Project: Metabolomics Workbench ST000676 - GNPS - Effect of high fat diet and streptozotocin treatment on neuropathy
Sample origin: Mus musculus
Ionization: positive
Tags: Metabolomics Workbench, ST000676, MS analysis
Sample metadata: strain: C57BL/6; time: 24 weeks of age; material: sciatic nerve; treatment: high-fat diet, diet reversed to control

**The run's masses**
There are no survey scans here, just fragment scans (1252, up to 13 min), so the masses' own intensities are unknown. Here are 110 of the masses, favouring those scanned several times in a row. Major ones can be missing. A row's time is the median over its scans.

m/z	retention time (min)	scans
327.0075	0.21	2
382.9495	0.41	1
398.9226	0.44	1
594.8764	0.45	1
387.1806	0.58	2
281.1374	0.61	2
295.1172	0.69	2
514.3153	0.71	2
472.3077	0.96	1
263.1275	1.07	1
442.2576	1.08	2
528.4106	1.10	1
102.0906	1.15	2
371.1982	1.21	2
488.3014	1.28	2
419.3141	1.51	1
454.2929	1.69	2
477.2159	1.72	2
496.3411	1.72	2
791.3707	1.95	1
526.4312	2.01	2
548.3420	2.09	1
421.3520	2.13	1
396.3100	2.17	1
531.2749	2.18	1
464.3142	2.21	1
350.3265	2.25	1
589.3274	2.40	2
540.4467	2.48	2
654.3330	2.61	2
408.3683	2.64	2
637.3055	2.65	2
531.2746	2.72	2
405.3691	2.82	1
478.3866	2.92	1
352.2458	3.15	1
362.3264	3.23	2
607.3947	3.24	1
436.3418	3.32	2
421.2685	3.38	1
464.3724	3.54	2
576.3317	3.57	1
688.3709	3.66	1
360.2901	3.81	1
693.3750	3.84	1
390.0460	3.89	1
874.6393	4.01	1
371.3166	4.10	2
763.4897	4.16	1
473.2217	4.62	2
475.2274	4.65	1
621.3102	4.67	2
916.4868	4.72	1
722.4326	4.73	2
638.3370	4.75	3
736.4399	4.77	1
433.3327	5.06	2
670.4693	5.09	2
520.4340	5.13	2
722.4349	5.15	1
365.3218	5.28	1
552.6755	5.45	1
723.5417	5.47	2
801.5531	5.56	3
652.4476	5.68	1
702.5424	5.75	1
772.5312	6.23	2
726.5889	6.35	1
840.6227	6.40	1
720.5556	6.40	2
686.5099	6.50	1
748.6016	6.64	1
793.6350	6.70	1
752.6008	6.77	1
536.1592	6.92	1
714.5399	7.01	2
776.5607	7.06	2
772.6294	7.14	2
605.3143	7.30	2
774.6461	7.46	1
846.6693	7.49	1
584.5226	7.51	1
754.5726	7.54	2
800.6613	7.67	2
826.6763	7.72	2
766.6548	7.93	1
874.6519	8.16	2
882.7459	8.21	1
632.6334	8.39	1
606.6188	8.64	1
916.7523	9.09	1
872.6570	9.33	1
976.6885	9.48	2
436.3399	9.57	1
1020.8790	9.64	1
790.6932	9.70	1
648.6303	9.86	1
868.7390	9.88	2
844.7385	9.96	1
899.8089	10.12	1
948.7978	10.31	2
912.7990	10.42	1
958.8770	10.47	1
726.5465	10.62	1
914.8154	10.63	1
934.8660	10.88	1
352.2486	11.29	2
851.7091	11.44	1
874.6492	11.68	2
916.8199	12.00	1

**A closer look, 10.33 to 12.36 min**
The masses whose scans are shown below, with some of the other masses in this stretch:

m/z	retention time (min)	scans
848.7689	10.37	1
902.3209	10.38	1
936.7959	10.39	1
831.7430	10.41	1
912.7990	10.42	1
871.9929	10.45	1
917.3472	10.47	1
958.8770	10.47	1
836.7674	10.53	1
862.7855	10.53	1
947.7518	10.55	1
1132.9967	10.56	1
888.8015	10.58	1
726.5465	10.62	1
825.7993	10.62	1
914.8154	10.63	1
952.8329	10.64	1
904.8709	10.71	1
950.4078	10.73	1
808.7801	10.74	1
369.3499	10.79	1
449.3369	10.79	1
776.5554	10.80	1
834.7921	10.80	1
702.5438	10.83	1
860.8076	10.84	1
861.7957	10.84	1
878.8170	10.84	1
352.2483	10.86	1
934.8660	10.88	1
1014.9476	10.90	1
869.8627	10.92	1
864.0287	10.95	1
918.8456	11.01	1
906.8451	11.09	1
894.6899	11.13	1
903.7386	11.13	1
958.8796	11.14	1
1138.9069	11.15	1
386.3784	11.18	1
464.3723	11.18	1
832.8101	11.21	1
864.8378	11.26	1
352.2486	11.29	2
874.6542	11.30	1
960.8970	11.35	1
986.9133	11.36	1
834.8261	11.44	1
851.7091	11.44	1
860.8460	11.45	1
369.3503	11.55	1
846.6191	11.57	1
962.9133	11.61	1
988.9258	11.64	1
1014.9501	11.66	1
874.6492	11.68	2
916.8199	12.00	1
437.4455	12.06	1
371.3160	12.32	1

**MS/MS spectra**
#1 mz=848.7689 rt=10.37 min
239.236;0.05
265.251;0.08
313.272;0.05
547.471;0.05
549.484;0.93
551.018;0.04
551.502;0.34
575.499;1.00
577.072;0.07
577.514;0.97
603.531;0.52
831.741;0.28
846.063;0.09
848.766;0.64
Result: Level 3: TG 50:2 | C53H98O6 | [M+NH4]+.
Annotated peaks:
848.766 = precursor
831.741 = C53H99O6+ (NH3 lost)
603.531 = C39H71O4+
577.514 = C37H69O4+
575.499 = C37H67O4+
551.502 = C35H67O4+
549.484 = C35H65O4+
547.471 = C35H63O4+
313.272 = C19H37O3+
265.251 = C18H33O+
239.236 = C16H31O+

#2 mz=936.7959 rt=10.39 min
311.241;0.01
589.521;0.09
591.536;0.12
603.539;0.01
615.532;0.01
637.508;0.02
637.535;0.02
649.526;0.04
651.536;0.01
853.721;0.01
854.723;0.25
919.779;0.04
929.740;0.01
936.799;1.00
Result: Composition C60H106NO6+; not identified further. Class: Glycerolipids.
Annotated peaks:
936.799 = precursor
919.779 = C60H103O6+ (NH3 lost)
854.723 = C54H96NO6+ (C6H10 lost)
853.721 = C55H97O6+ (C5H9N lost)
651.536 = C43H71O4+
649.526 = C39H71NO6+•
637.535 = C39H73O6+
615.532 = C40H71O4+
591.536 = C38H71O4+

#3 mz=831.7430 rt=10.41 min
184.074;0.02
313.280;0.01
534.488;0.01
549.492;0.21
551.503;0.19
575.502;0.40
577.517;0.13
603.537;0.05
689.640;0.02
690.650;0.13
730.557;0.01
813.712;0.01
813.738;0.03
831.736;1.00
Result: Elutes with scan 1, and the two masses fit one molecule, C53H98O6, as [M+NH4]+ there and [M+H]+ here. The ion is then C53H99O6+.
Annotated peaks:
831.736 = precursor
689.640 = C45H85O4+ (C8H14O2 lost)
603.537 = C39H71O4+
577.517 = C37H69O4+
575.502 = C37H67O4+
551.503 = C35H67O4+

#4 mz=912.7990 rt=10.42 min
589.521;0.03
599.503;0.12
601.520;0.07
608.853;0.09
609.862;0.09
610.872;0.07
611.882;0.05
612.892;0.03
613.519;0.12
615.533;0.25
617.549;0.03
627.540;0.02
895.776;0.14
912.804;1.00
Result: [M+NH4]+ of TG 55:5, C58H102O6 (rule-based lipid annotation). Only the total of carbons and double bonds is known.
Annotated peaks:
912.804 = precursor
895.776 = C58H103O6+ (NH3 lost)
617.549 = C40H73O4+
615.533 = C40H71O4+
613.519 = C40H69O4+
601.520 = C39H69O4+
599.503 = C39H67O4+
589.521 = C38H69O4+

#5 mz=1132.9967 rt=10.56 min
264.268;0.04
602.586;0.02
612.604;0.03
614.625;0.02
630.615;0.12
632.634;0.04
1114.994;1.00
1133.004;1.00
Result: Probably HexCer 64:3;O3, C70H133NO9, as [M+H]+.
Annotated peaks:
1133.004 = precursor
1114.994 = C70H132NO8+ (H2O lost)
630.615 = C42H80NO2+
264.268 = C18H34N+

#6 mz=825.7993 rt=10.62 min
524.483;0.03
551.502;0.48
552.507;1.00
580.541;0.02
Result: Tentative composition C51H105N2O5+. This ion alone may not settle the call.

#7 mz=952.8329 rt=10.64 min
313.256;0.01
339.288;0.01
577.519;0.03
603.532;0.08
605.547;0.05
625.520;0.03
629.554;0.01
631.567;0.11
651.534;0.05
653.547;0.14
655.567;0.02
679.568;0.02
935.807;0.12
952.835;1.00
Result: Composition C61H110NO6+; not identified further. Class: Glycerolipids.
Annotated peaks:
952.835 = precursor
935.807 = C61H107O6+ (NH3 lost)
679.568 = C45H75O4+
655.567 = C43H75O4+
653.547 = C43H73O4+
651.534 = C43H71O4+
625.520 = C41H69O4+
605.547 = C39H73O4+
603.532 = C39H71O4+
577.519 = C37H69O4+
339.288 = C21H39O3+

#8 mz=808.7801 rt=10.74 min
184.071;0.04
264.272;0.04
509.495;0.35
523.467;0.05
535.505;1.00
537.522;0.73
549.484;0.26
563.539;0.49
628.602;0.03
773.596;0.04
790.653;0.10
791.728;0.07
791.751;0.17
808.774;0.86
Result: Ion C51H102NO5+, likely [M+NH4]+ of C51H98O5; structure open. Class: Glycerolipids.
Annotated peaks:
808.774 = precursor
791.751 = C51H99O5+ (NH3 lost)
563.539 = C37H71O3+
537.522 = C35H69O3+
535.505 = C35H67O3+

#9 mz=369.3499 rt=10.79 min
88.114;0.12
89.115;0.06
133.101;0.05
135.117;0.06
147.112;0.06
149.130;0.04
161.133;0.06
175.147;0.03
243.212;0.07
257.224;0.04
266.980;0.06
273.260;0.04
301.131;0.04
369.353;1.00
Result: Tentative composition C27H45+.

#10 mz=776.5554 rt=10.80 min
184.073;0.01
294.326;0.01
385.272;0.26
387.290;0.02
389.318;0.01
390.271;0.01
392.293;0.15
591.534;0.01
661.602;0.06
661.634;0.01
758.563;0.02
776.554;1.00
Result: Composition C45H79NO7P+; not identified further.
Annotated peaks:
776.554 = precursor
661.602 = C42H79NO4+•
387.290 = C25H39O3+
184.073 = C5H15NO4P+

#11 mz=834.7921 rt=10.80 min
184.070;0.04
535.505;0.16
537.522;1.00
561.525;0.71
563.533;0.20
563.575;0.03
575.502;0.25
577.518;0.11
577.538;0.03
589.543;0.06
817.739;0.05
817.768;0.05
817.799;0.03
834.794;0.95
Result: Ion C53H104NO5+, likely [M+NH4]+ of C53H100O5; structure open. Class: Glycerolipids.
Annotated peaks:
834.794 = precursor
817.768 = C53H101O5+ (NH3 lost)
577.518 = C37H69O4+
561.525 = C37H69O3+
537.522 = C35H69O3+
535.505 = C35H67O3+

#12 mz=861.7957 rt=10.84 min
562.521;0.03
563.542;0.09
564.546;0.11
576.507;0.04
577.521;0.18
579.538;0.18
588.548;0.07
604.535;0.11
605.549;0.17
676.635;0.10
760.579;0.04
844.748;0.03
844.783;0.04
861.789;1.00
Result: Tentative composition C55H105O6+. Class: Glycerolipids. This scan alone may not settle the call.
Annotated peaks:
861.789 = precursor
844.783 = C55H104O5+•
605.549 = C39H73O4+
588.548 = C39H72O3+•
577.521 = C37H69O4+
576.507 = C37H68O4+•
563.542 = C37H71O3+

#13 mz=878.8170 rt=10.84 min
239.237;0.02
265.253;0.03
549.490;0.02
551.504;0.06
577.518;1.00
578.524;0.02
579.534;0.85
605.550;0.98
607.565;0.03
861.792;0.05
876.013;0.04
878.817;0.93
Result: triacylglycerol; TG 52:1; C55H104O6; [M+NH4]+.
Annotated peaks:
878.817 = precursor
861.792 = C55H105O6+ (NH3 lost)
605.550 = C39H73O4+
579.534 = C37H71O4+
577.518 = C37H69O4+
551.504 = C35H67O4+

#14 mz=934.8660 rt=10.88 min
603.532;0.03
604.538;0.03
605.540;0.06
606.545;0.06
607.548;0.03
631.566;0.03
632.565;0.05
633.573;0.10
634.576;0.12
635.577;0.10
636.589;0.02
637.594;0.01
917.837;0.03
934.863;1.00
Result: Tentative composition C59H114NO6+. What was isolated is the M+2 isotope of that ion.

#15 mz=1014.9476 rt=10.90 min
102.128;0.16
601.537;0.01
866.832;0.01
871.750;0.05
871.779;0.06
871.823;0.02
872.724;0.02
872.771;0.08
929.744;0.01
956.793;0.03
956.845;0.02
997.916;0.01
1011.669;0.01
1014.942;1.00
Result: Tentative composition C65H124NO6+. This scan alone may not settle the call.
Annotated peaks:
1014.942 = precursor
997.916 = C65H121O6+ (NH3 lost)
872.771 = C55H102NO6+ (C10H22 lost)
871.779 = C56H103O6+ (C9H21N lost)
866.832 = C58H108NO3+ (C7H16O3 lost)
601.537 = C36H73O6+

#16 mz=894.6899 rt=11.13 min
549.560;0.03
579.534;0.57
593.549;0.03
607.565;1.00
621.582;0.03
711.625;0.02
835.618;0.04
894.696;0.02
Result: Probably PC 42:1, C50H98NO8P, as [M+Na]+.
Annotated peaks:
894.696 = precursor
835.618 = C47H89NaO8P+ (C3H9N lost)

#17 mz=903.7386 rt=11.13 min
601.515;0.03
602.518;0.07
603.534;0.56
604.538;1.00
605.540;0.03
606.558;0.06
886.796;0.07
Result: Tentative composition C57H100NaO6+.

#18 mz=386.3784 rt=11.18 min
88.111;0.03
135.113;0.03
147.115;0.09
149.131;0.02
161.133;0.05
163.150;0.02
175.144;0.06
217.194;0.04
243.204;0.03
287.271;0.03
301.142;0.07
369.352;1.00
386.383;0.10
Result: Composition C27H48N+; not identified further. Class: Steroids and steroid derivatives.
Annotated peaks:
369.352 = C27H45+ (NH3 lost)
161.133 = C12H17+

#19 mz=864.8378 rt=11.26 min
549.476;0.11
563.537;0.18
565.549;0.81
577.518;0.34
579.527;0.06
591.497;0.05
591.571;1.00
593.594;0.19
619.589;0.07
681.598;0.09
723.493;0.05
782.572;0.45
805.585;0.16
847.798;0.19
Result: Tentative composition C55H110NO5+. This scan alone may not settle the call.

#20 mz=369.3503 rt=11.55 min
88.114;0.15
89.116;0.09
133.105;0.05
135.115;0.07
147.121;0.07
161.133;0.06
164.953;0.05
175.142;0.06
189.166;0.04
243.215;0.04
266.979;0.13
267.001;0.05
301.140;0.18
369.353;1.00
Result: Small ions: 161.133 C12H17+. No confident formula. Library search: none.

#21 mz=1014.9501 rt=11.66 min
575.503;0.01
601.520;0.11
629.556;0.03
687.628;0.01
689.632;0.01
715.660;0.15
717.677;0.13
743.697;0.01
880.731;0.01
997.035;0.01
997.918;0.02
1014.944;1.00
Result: Tentative composition C65H124NO6+.
Annotated peaks:
1014.944 = precursor
997.918 = C65H121O6+ (NH3 lost)
717.677 = C47H89O4+
715.660 = C47H87O4+
687.628 = C45H83O4+
601.520 = C39H69O4+
575.503 = C37H67O4+

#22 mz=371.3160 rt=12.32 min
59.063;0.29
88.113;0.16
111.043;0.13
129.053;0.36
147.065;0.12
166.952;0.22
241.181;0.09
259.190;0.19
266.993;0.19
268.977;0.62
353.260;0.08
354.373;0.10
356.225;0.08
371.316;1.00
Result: Tentative composition C22H43O4+. The call may need more than this one scan.

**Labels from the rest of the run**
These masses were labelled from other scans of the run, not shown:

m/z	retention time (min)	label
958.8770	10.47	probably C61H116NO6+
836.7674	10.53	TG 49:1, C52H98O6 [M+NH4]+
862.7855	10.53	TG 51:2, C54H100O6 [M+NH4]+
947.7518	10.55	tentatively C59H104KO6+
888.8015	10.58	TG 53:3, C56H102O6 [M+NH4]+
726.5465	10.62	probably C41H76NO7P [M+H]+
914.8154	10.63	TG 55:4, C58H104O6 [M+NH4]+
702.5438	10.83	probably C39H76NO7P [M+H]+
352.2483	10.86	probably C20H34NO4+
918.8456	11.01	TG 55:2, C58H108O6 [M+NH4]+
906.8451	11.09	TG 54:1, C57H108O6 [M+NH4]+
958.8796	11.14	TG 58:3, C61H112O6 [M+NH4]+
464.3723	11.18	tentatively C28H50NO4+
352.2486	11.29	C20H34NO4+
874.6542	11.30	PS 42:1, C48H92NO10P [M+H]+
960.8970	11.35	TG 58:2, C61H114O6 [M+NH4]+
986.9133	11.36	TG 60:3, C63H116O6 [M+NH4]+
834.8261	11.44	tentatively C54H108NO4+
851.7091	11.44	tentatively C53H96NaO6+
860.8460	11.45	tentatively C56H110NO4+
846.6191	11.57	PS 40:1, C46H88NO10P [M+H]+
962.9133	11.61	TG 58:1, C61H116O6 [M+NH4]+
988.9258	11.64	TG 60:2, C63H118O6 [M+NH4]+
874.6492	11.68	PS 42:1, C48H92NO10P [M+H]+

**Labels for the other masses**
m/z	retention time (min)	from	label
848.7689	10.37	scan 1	TG 50:2, C53H98O6 [M+NH4]+
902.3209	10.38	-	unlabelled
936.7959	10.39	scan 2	C60H106NO6+
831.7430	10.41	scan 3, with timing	probably [M+H]+ of the molecule that gives 848.7689 (TG 50:2)
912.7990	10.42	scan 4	TG 55:5, C58H102O6 [M+NH4]+
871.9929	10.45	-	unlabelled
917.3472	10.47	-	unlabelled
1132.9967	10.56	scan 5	likely HexCer 64:3;O3, C70H133NO9 [M+H]+
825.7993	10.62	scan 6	tentatively C51H105N2O5+
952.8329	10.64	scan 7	C61H110NO6+
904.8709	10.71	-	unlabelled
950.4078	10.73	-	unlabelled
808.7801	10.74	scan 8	probably C51H98O5 [M+NH4]+
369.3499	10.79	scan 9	tentatively C27H45+
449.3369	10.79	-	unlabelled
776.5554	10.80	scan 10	C45H79NO7P+
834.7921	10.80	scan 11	probably C53H100O5 [M+NH4]+
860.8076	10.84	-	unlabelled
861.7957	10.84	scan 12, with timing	probably [M+H]+ of the molecule that gives 878.8170 (TG 52:1)
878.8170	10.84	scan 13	TG 52:1, C55H104O6 [M+NH4]+
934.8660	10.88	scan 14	perhaps an isotope peak of C59H114NO6+
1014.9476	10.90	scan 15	tentatively C65H124NO6+
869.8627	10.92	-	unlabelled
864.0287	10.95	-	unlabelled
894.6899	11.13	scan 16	likely PC 42:1, C50H98NO8P [M+Na]+
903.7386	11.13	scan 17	tentatively C57H100NaO6+
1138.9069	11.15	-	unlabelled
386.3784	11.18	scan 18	C27H48N+
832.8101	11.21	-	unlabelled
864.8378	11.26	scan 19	tentatively C55H110NO5+
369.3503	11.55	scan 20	unlabelled
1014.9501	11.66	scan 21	tentatively C65H124NO6+
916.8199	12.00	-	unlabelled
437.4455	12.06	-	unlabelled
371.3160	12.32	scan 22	tentatively C22H43O4+

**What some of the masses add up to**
- At 10.37 min, 2 masses probably come from one molecule, TG 50:2 (C53H98O6): 848.7689 [M+NH4]+ and 831.7430 [M+H]+.
- At 10.84 min, 2 masses probably come from one molecule, TG 52:1 (C55H104O6): 878.8170 [M+NH4]+ and 861.7957 [M+H]+.